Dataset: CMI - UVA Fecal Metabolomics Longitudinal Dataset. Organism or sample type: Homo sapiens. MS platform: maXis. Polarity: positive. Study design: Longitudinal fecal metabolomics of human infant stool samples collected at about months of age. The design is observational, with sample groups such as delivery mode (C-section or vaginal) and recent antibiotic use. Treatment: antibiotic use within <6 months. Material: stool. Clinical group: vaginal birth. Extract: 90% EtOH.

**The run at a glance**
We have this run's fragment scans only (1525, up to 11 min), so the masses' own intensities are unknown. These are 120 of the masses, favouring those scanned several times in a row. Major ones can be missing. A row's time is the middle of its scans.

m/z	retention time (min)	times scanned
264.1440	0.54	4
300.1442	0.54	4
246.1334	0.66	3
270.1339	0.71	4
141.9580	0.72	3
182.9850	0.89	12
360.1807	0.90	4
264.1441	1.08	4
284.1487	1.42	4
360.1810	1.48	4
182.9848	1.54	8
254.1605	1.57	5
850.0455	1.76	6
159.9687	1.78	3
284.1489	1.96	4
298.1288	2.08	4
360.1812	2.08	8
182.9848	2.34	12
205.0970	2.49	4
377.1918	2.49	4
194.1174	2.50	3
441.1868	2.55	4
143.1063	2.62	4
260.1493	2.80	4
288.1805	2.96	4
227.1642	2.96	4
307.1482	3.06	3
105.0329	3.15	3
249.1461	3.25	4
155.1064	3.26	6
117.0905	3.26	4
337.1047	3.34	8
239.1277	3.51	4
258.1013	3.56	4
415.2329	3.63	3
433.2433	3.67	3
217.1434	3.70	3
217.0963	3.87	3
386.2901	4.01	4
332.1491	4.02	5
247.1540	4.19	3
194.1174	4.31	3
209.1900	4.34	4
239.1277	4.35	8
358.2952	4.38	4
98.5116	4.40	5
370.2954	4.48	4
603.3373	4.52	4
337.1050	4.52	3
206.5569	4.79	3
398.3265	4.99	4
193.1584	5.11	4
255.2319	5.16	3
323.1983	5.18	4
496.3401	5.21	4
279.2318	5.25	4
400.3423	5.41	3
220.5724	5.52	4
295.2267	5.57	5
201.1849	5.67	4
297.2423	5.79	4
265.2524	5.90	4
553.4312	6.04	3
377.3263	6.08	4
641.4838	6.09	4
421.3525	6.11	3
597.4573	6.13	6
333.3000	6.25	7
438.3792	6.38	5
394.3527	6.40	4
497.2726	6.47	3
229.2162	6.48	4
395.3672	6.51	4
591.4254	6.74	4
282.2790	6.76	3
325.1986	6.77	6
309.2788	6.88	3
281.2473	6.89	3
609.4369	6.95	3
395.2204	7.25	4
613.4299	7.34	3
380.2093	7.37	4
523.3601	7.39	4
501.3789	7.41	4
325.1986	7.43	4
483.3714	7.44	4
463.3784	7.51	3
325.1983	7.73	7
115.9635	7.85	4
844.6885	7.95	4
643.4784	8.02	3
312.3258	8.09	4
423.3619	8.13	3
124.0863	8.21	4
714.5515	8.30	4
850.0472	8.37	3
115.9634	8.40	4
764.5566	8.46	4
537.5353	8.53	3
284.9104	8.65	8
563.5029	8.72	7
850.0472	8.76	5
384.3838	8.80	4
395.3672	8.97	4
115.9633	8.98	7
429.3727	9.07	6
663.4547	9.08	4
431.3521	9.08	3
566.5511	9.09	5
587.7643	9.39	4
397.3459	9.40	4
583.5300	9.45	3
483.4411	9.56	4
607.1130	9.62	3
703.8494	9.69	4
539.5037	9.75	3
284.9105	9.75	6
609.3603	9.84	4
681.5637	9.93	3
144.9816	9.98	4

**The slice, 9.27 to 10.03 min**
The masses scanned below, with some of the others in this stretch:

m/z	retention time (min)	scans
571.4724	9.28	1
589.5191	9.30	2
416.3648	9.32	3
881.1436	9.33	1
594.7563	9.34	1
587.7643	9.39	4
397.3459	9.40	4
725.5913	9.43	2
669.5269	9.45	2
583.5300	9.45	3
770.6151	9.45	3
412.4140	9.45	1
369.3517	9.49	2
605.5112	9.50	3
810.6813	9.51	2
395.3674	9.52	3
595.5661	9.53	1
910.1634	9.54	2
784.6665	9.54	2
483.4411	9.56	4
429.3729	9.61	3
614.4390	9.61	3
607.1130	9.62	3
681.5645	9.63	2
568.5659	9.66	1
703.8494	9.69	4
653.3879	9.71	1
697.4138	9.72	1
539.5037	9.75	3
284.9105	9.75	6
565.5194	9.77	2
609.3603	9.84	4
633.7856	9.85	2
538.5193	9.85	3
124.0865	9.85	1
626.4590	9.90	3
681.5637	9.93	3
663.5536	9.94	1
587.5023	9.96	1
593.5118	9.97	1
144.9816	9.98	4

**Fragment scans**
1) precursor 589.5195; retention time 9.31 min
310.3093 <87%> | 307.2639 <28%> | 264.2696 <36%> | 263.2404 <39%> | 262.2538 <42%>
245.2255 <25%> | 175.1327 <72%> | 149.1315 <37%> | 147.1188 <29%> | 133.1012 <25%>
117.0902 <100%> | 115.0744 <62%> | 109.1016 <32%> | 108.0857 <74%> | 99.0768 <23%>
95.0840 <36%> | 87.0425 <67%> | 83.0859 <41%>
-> Ion formula probably C38H69O4+.

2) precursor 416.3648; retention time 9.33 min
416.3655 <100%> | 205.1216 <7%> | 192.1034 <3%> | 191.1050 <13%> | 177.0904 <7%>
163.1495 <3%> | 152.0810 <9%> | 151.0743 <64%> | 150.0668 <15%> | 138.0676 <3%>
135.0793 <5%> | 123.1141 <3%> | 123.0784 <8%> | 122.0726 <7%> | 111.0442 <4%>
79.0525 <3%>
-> Small ions: 152.0810 C7H10N3O+, 111.0442 C6H7O2+.

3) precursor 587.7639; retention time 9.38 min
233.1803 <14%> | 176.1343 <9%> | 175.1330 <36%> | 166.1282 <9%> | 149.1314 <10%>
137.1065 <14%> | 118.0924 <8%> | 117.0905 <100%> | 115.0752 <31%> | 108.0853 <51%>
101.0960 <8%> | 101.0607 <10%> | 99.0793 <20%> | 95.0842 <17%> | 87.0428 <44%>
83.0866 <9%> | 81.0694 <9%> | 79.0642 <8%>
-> Small ions: 137.1065 C8H13N2+, 117.0905 C6H13O2+, 115.0752 C6H11O2+, 101.0960 C6H13O+, 81.0694 C6H9+.

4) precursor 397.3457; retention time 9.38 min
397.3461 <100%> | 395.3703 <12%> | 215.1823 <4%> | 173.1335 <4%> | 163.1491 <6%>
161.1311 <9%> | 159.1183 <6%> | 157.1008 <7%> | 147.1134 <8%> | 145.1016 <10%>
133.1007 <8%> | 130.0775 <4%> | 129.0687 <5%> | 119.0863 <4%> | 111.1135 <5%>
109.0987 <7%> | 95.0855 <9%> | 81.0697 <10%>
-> Ion formula C28H45O+; adduct and structure open.

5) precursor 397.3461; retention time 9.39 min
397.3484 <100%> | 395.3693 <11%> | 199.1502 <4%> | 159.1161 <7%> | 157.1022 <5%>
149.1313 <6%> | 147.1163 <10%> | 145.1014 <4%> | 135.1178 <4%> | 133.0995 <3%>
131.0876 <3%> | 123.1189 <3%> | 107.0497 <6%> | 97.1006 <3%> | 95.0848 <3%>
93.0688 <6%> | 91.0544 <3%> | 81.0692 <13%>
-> Small ions: 159.1161 C12H15+, 147.1163 C11H15+, 97.1006 C7H13+, 95.0848 C7H11+, 91.0544 C7H7+, 81.0692 C6H9+.

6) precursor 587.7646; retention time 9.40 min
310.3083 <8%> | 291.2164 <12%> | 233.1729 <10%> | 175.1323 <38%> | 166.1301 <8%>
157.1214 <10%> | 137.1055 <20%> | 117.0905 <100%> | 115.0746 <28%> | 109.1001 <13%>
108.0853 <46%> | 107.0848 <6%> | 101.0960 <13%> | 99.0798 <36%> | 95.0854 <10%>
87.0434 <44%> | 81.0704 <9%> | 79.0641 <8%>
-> Small ions: 117.0905 C6H13O2+, 107.0848 C8H11+, 101.0960 C6H13O+, 99.0798 C6H11O+, 95.0854 C7H11+, 87.0434 C4H7O2+.

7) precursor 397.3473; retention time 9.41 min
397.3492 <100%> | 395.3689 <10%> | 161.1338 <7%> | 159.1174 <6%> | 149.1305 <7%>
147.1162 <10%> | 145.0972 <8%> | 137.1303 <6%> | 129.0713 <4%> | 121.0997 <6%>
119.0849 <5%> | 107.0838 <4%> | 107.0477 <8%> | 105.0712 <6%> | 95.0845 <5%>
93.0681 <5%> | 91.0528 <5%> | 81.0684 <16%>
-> Small ions: 147.1162 C11H15+, 145.0972 C6H13N2O2+, 119.0849 C9H11+.

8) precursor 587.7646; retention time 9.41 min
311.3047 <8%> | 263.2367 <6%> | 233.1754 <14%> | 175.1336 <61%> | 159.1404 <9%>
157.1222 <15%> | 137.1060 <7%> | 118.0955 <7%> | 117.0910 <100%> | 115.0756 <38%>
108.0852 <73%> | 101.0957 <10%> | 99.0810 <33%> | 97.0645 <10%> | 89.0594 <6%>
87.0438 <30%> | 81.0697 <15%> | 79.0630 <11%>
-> Small ions: 157.1222 C9H17O2+, 117.0910 C6H13O2+, 101.0957 C6H13O+, 97.0645 C6H9O+, 89.0594 C4H9O2+, 87.0438 C4H7O2+, 81.0697 C6H9+.

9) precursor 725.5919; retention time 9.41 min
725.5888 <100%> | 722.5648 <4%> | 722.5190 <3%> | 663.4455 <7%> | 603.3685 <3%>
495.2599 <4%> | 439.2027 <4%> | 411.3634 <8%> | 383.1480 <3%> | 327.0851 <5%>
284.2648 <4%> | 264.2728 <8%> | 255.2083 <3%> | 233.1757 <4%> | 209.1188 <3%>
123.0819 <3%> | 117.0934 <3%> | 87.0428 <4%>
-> No confident match or formula.

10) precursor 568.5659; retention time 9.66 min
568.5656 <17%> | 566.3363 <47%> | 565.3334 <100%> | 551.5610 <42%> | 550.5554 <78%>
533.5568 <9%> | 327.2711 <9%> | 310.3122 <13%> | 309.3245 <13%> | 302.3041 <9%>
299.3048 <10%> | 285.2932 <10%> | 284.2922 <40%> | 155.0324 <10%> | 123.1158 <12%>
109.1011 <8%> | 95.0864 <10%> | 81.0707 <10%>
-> Ion C36H74NO3+, likely [M+H]+ of C36H73NO3; structure open.

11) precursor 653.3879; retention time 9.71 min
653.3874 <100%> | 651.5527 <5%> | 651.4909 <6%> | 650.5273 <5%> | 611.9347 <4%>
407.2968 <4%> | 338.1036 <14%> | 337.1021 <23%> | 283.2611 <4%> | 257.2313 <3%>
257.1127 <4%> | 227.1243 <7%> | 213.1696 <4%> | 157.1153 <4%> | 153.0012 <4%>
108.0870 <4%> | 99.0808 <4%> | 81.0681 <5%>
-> Ion formula probably C35H57O11+. This scan alone may not settle the call.

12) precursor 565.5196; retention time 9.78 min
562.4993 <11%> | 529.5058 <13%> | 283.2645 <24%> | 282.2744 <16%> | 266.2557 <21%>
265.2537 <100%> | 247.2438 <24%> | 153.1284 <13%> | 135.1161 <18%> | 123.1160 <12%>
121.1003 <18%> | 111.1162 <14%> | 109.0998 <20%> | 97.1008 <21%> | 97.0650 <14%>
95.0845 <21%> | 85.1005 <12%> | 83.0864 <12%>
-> Ion formula C36H69O4+; adduct and structure open. This scan alone may not settle the call.

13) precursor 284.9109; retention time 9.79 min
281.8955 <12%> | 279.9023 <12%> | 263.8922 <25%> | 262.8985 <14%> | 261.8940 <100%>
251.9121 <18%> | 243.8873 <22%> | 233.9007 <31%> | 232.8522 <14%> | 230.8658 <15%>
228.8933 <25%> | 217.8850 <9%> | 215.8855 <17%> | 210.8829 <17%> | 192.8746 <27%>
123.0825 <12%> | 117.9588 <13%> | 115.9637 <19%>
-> Reads as inorganic or metal-containing ion.

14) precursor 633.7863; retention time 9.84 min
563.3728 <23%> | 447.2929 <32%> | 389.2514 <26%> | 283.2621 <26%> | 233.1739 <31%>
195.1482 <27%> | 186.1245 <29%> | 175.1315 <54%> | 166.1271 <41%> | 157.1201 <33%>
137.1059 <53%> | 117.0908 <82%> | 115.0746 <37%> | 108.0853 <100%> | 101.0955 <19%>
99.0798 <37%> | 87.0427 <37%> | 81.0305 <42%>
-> Small ions: 117.0908 C6H13O2+, 115.0746 C6H11O2+, 101.0955 C6H13O+, 99.0798 C6H11O+.

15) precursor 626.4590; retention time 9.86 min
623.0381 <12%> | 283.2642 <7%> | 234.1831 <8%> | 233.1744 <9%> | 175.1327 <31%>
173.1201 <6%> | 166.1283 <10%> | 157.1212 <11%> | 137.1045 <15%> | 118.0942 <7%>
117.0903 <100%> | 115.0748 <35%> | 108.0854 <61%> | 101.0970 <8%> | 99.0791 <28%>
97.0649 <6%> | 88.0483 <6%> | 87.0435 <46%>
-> Small ions: 117.0903 C6H13O2+, 115.0748 C6H11O2+, 97.0649 C6H9O+, 87.0435 C4H7O2+.

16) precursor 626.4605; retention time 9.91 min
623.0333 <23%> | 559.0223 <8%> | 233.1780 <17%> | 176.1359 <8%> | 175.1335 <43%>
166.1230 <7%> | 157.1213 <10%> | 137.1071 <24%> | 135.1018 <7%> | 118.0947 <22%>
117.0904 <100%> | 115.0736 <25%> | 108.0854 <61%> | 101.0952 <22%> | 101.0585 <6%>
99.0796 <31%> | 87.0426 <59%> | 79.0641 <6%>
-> Small ions: 137.1071 C8H13N2+, 135.1018 C6H15O3+, 117.0904 C6H13O2+.

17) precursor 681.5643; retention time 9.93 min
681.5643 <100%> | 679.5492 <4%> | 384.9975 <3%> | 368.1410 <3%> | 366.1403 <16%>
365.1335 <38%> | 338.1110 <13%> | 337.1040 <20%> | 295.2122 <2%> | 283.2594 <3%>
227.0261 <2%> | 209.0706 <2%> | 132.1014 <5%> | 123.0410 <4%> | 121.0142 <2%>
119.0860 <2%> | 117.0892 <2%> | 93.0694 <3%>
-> Small ions: 132.1014 C6H14NO2+, 93.0694 C7H9+.

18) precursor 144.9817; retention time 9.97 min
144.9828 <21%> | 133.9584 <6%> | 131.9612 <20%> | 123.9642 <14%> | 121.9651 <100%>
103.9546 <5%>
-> Reads as inorganic or metal-containing ion.

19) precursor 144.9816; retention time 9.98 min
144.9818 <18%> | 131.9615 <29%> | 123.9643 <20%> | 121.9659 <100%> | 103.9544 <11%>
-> Reads as inorganic or metal-containing ion.

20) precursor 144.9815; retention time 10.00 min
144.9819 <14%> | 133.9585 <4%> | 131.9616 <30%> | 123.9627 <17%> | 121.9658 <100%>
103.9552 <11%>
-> Reads as inorganic or metal-containing ion.

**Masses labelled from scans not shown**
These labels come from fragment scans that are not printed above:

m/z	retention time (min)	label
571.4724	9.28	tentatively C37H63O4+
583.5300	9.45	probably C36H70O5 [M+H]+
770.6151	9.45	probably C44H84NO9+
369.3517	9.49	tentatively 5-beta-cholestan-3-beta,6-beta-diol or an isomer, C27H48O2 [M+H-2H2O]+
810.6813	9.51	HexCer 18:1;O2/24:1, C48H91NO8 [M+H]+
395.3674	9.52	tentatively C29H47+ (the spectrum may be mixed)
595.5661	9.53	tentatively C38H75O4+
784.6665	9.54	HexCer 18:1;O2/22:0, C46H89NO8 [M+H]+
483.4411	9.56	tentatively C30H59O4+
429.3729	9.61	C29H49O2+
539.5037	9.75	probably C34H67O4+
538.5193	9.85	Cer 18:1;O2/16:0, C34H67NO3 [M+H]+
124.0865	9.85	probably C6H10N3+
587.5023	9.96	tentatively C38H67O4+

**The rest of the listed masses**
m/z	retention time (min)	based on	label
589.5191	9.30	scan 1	tentatively C38H69O4+
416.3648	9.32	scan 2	no label
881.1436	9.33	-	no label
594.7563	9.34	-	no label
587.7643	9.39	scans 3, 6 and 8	no label
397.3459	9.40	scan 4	probably C28H45O+
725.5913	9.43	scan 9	no label
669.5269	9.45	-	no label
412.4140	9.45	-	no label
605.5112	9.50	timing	probably [M+Na]+ of the molecule that gives 583.5300 (C36H70O5)
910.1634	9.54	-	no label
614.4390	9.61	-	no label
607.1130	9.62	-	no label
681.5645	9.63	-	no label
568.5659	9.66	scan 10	probably C36H73NO3 [M+H]+
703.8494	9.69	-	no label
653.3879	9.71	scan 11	tentatively C35H57O11+
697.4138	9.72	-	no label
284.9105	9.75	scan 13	probably an inorganic or metal-containing ion
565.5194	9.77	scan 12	probably C36H69O4+
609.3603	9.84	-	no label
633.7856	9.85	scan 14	no label
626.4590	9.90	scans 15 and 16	no label
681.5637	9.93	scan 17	no label
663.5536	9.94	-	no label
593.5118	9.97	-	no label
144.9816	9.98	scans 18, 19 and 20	probably an inorganic or metal-containing ion

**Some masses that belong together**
- At 9.45 min, 2 masses probably come from one molecule, C36H70O5: 583.5300 [M+H]+ and 605.5112 [M+Na]+.